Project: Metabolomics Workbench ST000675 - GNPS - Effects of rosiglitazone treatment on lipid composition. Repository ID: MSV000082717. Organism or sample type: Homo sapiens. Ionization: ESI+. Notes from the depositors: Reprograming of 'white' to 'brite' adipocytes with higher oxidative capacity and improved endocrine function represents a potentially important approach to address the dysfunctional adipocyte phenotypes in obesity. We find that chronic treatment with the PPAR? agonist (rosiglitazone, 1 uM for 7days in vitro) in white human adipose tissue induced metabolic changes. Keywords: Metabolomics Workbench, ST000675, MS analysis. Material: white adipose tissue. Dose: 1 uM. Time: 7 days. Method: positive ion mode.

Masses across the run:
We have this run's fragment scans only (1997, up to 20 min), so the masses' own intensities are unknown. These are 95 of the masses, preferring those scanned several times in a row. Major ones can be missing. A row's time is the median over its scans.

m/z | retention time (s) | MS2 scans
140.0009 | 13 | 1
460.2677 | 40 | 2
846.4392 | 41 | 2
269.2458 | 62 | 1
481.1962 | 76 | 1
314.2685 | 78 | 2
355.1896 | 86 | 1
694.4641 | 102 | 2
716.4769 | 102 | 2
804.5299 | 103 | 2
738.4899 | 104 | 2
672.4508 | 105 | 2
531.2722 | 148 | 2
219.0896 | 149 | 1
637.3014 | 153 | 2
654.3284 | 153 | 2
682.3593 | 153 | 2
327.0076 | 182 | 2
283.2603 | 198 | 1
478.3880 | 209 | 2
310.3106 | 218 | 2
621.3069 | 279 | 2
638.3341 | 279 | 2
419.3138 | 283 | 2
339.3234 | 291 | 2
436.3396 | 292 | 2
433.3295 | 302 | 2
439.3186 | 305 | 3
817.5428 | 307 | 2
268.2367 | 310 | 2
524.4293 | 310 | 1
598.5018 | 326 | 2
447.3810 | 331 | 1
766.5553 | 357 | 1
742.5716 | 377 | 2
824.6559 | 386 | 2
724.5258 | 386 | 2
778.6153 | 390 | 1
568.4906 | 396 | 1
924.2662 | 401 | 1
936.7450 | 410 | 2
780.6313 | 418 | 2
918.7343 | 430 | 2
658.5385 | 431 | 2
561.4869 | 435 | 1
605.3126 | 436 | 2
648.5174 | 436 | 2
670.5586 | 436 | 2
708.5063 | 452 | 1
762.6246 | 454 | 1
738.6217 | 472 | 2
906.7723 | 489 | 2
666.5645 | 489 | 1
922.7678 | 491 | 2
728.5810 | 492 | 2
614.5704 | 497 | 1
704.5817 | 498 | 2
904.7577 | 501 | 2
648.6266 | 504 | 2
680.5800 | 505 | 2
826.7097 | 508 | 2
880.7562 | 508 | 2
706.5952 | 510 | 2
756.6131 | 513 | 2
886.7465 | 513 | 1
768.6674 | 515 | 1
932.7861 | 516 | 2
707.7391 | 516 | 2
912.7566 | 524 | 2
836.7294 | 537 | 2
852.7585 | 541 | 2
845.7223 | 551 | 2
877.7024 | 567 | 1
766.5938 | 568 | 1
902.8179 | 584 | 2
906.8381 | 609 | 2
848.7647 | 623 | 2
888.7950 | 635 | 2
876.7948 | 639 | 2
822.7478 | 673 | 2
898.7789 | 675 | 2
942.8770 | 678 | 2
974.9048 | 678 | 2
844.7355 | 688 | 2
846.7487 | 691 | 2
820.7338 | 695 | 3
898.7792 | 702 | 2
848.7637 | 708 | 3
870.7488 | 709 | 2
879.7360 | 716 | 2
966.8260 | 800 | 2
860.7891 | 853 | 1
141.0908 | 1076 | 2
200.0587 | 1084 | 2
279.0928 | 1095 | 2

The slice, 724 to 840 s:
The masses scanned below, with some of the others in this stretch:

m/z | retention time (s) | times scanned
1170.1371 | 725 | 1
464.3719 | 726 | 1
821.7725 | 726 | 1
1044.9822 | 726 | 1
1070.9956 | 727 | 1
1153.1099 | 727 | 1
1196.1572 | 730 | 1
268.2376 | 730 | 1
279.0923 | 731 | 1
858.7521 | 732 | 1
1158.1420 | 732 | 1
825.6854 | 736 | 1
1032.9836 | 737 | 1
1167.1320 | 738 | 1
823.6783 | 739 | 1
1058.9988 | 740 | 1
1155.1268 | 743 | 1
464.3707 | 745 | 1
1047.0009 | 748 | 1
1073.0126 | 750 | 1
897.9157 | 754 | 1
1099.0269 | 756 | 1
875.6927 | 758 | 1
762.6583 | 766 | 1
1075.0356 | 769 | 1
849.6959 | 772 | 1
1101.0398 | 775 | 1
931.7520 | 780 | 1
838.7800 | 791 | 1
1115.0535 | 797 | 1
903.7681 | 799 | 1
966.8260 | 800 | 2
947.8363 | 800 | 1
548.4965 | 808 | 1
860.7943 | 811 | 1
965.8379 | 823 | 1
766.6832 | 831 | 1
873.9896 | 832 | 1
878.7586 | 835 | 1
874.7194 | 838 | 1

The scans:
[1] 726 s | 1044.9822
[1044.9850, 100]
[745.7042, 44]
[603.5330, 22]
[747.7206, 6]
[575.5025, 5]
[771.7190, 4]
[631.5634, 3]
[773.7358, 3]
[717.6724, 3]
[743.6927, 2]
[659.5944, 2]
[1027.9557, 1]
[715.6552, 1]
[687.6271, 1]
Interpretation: Best ion formula, uncertain: C67H130NO6+.
Peak formulas, by exact mass: m/z 575.5025 C37H67O4+; m/z 603.5330 C39H71O4+; m/z 631.5634 C41H75O4+; m/z 717.6724 C47H89O4+; m/z 743.6927 C49H91O4+; m/z 745.7042 C49H93O4+; m/z 747.7206 C49H95O4+; m/z 771.7190 C51H95O4+; m/z 773.7358 C51H97O4+; m/z 1044.9850 precursor

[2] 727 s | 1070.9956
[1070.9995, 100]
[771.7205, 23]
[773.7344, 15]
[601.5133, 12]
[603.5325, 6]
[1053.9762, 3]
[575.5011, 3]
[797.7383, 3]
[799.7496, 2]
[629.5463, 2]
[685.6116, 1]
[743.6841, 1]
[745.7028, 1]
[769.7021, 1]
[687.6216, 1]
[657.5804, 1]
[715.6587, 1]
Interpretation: Best ion formula, uncertain: C69H132NO6+.
Peak formulas, by exact mass: m/z 603.5325 C39H71O4+; m/z 629.5463 C41H73O4+; m/z 685.6116 C45H81O4+; m/z 745.7028 C49H93O4+; m/z 769.7021 C51H93O4+; m/z 771.7205 C51H95O4+; m/z 773.7344 C51H97O4+; m/z 797.7383 C53H97O4+; m/z 799.7496 C53H99O4+; m/z 1053.9762 C69H129O6+ loss of NH3; m/z 1070.9995 precursor

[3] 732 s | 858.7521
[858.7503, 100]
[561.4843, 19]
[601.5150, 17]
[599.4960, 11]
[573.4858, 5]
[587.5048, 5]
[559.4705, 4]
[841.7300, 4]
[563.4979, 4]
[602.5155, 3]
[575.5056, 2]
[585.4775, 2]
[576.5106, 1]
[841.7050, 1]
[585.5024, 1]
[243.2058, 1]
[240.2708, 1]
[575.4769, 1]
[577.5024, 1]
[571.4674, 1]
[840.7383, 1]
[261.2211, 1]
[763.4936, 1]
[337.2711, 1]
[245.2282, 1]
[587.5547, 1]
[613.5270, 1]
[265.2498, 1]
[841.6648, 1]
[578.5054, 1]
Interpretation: The ion is C54H100NO6+. Likely class: Glycerolipids.
Peak formulas, by exact mass: m/z 559.4705 C36H63O4+; m/z 561.4843 C36H65O4+; m/z 573.4858 C37H65O4+; m/z 575.5056 C37H67O4+; m/z 587.5048 C38H67O4+; m/z 601.5150 C39H69O4+; m/z 841.7300 C54H97O6+ loss of NH3; m/z 858.7503 precursor

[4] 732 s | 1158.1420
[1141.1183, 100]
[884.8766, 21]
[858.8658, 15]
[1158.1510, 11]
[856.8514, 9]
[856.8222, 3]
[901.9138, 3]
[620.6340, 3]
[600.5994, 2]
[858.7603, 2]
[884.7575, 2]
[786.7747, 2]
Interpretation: Best ion formula, uncertain: C75H149N2O5+.
Structure candidates for C75H145NO5 [M+NH4]+, most likely first: CCCCCCCCCCCCCCCCCCCCCCCCCC(O)C(CO)NC(=O)CCCCCCCCCCCCCC=CCC=CCCCCCCCCCCCOC(=O)CCCCCCCCCCCCCCCC 7%; CCCCCCCCCCCCCCCCCCCCCC(O)C(CO)NC(=O)CCCCCCCCCCCCCCCCCCCC=CCC=CCCCCCCCCCCCOC(=O)CCCCCCCCCCCCCC 4%; CCCCCCCCCCCCCCCCCCCCC(O)C(CO)NC(=O)CCCCCCCCCCCCCCCCCCCC=CCC=CCCCCCCCCCCCOC(=O)CCCCCCCCCCCCCCC 3%; none of these 86%
Peak formulas, by exact mass: m/z 856.8514 C57H110NO3+; m/z 858.8658 C57H112NO3+; m/z 884.8766 C59H114NO3+; m/z 1141.1183 C75H146NO5+ loss of NH3; m/z 1158.1510 precursor

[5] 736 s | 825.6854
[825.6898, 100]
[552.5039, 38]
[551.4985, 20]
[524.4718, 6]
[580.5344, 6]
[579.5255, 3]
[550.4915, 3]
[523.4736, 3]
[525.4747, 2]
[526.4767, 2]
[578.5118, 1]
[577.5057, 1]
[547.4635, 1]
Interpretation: Best ion formula, uncertain: C53H93O6+. A better scan would help confirm this.

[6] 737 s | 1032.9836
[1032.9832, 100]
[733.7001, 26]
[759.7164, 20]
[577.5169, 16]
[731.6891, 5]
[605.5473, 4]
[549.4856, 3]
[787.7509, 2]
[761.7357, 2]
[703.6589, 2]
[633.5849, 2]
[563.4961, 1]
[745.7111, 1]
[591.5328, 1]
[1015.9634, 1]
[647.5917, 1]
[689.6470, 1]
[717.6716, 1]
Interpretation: Best ion formula, uncertain: C66H130NO6+.
Peak formulas, by exact mass: m/z 577.5169 C37H69O4+; m/z 605.5473 C39H73O4+; m/z 633.5849 C41H77O4+; m/z 703.6589 C46H87O4+; m/z 731.6891 C48H91O4+; m/z 733.7001 C48H93O4+; m/z 759.7164 C50H95O4+; m/z 761.7357 C50H97O4+; m/z 787.7509 C52H99O4+; m/z 1032.9832 precursor

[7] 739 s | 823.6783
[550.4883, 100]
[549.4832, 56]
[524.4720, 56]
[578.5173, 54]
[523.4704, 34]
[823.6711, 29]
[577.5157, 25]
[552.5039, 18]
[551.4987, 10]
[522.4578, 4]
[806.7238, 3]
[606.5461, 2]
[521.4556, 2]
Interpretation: Best ion formula, uncertain: C51H92NaO6+. The call may need more than this one scan.

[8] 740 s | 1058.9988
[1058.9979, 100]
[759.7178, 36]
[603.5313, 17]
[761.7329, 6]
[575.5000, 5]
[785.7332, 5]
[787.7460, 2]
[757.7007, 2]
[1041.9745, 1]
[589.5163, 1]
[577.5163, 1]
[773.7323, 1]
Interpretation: Best ion formula, uncertain: C68H132NO6+.
Peak formulas, by exact mass: m/z 603.5313 C39H71O4+; m/z 757.7007 C50H93O4+; m/z 759.7178 C50H95O4+; m/z 761.7329 C50H97O4+; m/z 785.7332 C52H97O4+; m/z 1058.9979 precursor

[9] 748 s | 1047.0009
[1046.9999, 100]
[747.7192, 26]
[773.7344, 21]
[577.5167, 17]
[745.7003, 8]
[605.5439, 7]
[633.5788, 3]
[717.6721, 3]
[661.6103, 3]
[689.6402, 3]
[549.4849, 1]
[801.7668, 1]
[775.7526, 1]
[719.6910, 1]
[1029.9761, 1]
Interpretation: Ion C67H132NO6+, likely [M+NH4]+ of C67H128O6; structure open.
Peak formulas, by exact mass: m/z 577.5167 C37H69O4+; m/z 633.5788 C41H77O4+; m/z 661.6103 C43H81O4+; m/z 689.6402 C45H85O4+; m/z 717.6721 C47H89O4+; m/z 745.7003 C49H93O4+; m/z 747.7192 C49H95O4+; m/z 773.7344 C51H97O4+; m/z 775.7526 C51H99O4+; m/z 801.7668 C53H101O4+; m/z 1046.9999 precursor

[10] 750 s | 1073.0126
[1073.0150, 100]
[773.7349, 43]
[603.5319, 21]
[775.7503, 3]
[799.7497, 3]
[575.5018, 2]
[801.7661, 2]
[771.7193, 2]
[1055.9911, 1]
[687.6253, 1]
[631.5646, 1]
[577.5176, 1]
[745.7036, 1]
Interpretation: Best ion formula, uncertain: C69H134NO6+.
Peak formulas, by exact mass: m/z 603.5319 C39H71O4+; m/z 773.7349 C51H97O4+; m/z 775.7503 C51H99O4+; m/z 799.7497 C53H99O4+; m/z 1073.0150 precursor

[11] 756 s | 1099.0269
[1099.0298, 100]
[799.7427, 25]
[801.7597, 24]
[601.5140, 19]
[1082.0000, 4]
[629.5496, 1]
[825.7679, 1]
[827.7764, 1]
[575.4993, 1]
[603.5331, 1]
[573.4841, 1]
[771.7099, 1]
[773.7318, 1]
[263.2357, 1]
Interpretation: The ion is C71H136NO6+. Likely class: Glycerolipids.
Peak formulas, by exact mass: m/z 629.5496 C41H73O4+; m/z 825.7679 C55H101O4+; m/z 1099.0298 precursor

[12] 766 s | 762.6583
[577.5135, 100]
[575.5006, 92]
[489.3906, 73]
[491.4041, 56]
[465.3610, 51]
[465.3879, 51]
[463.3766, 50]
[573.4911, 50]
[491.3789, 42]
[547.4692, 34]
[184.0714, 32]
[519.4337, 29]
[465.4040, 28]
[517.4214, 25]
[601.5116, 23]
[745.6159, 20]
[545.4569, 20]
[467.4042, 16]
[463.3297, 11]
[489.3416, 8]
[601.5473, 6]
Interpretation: Formula only (level 4): ion C47H88NO6+; adduct uncertain.
Peak formulas, by exact mass: m/z 463.3766 C29H51O4+; m/z 465.3610 C28H49O5+; m/z 489.3906 C31H53O4+; m/z 517.4214 C33H57O4+; m/z 545.4569 C35H61O4+; m/z 547.4692 C35H63O4+; m/z 573.4911 C37H65O4+; m/z 575.5006 C37H67O4+

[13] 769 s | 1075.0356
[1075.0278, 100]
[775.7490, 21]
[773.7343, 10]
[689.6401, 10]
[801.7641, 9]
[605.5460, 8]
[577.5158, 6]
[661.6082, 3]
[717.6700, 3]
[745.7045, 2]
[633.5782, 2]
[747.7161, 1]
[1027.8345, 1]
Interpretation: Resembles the [M+NH4]+ spectrum of TG 60:1 (m/z 990.9423); the precursor differs by +C6H12. (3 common, 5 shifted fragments) That gives C69H132O6 ([M+NH4]+). The formula is firmer than the structure.
Peak formulas, by exact mass: m/z 605.5460 C39H73O4+; m/z 633.5782 C41H77O4+; m/z 689.6401 C45H85O4+; m/z 717.6700 C47H89O4+; m/z 745.7045 C49H93O4+; m/z 775.7490 C51H99O4+; m/z 801.7641 C53H101O4+; m/z 1075.0278 precursor

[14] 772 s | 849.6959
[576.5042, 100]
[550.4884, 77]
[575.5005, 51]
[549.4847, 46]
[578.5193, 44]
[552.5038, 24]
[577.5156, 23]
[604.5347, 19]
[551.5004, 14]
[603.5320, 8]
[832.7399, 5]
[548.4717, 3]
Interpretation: Best ion formula, uncertain: C53H94NaO6+. The call may need more than this one scan.

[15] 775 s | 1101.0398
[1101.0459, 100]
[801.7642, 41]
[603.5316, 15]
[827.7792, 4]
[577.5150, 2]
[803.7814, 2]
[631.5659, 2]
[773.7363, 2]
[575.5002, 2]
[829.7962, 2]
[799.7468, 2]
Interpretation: Best ion formula, uncertain: C71H138NO6+.
Peak formulas, by exact mass: m/z 631.5659 C41H75O4+; m/z 773.7363 C51H97O4+; m/z 801.7642 C53H101O4+; m/z 803.7814 C53H103O4+; m/z 827.7792 C55H103O4+; m/z 1101.0459 precursor

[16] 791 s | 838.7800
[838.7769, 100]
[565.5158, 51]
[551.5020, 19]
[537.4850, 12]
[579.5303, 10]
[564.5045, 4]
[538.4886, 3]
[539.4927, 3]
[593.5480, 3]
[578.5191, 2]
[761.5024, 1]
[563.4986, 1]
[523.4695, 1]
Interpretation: [M+NH4]+ of TG 49:0, C52H100O6 (rule-based lipid annotation). Only the total of carbons and double bonds is known.
Peak formulas, by exact mass: m/z 537.4850 C34H65O4+; m/z 551.5020 C35H67O4+; m/z 565.5158 C36H69O4+; m/z 579.5303 C37H71O4+; m/z 593.5480 C38H73O4+; m/z 838.7769 precursor

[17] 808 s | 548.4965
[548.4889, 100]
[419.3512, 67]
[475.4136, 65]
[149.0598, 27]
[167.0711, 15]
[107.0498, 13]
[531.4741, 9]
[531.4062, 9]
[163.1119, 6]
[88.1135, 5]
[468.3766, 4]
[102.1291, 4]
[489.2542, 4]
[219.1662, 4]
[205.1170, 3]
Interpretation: Mass differences fit NH3 to 531.4741. Low-mass fragments fit 102.1291 C6H16N+. Tentative formulas, best first: C35H66NO3+ 0.27.

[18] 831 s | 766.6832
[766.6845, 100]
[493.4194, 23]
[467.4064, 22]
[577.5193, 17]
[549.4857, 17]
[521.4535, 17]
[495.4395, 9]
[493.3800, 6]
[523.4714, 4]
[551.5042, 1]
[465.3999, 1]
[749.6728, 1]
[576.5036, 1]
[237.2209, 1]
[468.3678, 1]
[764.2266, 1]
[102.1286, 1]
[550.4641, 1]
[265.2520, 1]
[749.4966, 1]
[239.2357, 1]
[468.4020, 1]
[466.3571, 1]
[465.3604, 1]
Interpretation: The ion is C47H92NO6+. Likely class: Glycerolipids.
Peak formulas, by exact mass: m/z 467.4064 C29H55O4+; m/z 495.4395 C31H59O4+; m/z 521.4535 C33H61O4+; m/z 523.4714 C33H63O4+; m/z 549.4857 C35H65O4+; m/z 551.5042 C35H67O4+; m/z 577.5193 C37H69O4+; m/z 766.6845 precursor

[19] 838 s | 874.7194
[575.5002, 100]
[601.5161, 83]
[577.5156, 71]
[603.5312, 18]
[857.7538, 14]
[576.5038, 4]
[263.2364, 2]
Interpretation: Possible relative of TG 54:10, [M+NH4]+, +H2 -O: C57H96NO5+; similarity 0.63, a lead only.

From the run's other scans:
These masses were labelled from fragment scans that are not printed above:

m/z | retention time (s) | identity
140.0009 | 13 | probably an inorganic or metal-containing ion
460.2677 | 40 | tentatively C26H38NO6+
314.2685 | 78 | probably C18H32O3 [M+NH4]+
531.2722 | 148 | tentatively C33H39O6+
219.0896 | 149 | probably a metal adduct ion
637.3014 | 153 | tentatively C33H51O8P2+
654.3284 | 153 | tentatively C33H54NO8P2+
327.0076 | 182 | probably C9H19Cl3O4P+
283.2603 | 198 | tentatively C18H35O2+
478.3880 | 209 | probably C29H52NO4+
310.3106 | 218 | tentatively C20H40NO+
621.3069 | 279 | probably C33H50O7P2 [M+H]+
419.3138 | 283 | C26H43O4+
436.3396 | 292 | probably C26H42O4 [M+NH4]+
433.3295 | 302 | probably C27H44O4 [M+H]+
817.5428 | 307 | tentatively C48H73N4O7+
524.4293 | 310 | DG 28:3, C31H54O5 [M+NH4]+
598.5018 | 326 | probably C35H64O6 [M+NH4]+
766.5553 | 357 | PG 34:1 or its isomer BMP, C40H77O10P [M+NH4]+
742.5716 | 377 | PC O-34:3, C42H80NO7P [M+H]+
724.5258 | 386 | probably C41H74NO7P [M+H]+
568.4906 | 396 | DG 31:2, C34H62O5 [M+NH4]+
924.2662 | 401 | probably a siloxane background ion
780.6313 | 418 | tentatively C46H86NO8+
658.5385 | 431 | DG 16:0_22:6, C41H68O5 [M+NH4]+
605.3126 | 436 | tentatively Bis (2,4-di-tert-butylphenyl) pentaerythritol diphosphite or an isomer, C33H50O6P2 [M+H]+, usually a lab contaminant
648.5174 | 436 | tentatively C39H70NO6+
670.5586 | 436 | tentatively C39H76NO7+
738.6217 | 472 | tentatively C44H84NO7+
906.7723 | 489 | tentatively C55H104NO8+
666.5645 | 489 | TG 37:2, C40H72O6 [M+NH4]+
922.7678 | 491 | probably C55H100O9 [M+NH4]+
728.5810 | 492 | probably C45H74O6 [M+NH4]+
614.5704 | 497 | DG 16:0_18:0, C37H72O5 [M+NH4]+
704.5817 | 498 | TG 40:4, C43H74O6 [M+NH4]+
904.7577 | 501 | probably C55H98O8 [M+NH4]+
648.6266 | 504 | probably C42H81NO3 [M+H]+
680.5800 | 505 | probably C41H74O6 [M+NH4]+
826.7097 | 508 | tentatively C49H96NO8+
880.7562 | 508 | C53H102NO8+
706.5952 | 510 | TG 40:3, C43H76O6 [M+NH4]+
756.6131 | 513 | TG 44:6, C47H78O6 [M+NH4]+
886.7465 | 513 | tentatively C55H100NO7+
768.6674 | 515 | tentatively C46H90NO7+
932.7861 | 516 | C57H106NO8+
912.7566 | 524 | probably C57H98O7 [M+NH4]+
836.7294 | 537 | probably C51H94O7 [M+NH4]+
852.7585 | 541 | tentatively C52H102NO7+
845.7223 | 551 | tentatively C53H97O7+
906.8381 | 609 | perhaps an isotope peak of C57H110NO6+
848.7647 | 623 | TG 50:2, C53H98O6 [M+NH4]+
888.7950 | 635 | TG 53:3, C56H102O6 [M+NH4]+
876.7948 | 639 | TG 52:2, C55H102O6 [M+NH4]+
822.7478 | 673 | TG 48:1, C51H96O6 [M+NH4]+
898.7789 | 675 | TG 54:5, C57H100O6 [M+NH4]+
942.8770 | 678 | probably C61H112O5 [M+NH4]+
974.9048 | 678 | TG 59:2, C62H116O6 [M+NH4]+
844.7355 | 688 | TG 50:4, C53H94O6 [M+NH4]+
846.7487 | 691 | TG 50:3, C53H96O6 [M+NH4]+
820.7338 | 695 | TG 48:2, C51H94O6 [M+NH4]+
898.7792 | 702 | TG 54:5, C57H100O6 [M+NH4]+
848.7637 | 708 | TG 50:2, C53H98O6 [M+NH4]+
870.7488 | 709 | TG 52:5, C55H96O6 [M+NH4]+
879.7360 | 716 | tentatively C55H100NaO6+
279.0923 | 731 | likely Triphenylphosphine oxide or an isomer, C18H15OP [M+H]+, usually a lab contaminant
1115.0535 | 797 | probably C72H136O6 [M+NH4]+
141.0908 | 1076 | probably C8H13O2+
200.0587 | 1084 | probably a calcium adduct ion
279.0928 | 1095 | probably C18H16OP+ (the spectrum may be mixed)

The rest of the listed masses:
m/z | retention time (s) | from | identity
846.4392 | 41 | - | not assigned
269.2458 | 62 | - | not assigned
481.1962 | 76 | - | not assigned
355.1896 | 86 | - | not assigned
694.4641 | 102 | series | probably a PEG-type polymer or detergent, one of a series 44.026 Da apart in neutral mass
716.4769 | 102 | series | probably a PEG-type polymer or detergent, one of a series 44.026 Da apart in neutral mass
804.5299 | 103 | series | probably a PEG-type polymer or detergent, one of a series 44.026 Da apart in neutral mass
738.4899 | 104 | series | probably a PEG-type polymer or detergent, one of a series 44.026 Da apart in neutral mass
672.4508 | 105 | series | probably a PEG-type polymer or detergent, one of a series 44.026 Da apart in neutral mass
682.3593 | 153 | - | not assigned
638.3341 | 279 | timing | probably [M+NH4]+ of the molecule that gives 621.3069 (C33H50O7P2)
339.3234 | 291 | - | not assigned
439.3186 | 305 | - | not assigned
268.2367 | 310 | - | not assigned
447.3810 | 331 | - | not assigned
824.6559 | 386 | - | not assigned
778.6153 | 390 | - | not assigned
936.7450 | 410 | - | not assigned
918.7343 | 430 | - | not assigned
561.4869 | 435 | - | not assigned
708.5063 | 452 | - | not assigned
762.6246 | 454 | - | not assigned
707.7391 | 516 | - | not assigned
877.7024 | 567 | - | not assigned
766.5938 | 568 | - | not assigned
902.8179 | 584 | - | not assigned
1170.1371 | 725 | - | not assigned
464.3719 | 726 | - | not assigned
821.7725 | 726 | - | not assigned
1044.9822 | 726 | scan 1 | tentatively C67H130NO6+
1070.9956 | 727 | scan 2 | tentatively C69H132NO6+
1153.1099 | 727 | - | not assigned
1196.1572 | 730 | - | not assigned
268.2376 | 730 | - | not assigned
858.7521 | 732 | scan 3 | C54H100NO6+
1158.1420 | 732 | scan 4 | tentatively C75H149N2O5+
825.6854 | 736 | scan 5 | tentatively C53H93O6+
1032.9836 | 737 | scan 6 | tentatively C66H130NO6+
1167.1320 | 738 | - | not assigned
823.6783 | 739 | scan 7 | tentatively C51H92NaO6+
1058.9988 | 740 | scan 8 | tentatively C68H132NO6+
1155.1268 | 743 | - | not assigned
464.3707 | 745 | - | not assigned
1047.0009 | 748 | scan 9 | probably C67H128O6 [M+NH4]+
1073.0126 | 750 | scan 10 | tentatively C69H134NO6+
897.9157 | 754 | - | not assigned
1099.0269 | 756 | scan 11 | C71H136NO6+
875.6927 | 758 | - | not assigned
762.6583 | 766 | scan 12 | C47H88NO6+
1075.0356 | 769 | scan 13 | probably C69H132O6 [M+NH4]+
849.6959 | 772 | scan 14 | tentatively C53H94NaO6+
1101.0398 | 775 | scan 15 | tentatively C71H138NO6+
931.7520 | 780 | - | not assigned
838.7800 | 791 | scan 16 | TG 49:0, C52H100O6 [M+NH4]+
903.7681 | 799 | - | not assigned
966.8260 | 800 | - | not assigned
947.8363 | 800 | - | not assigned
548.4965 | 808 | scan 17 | not assigned
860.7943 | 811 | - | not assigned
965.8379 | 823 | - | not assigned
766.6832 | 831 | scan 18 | C47H92NO6+
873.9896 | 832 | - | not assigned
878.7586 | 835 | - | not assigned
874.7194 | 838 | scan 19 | not assigned
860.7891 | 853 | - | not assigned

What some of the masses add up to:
- At 279 s, 2 masses probably come from one molecule, C33H50O7P2: 621.3069 [M+H]+ and 638.3341 [M+NH4]+.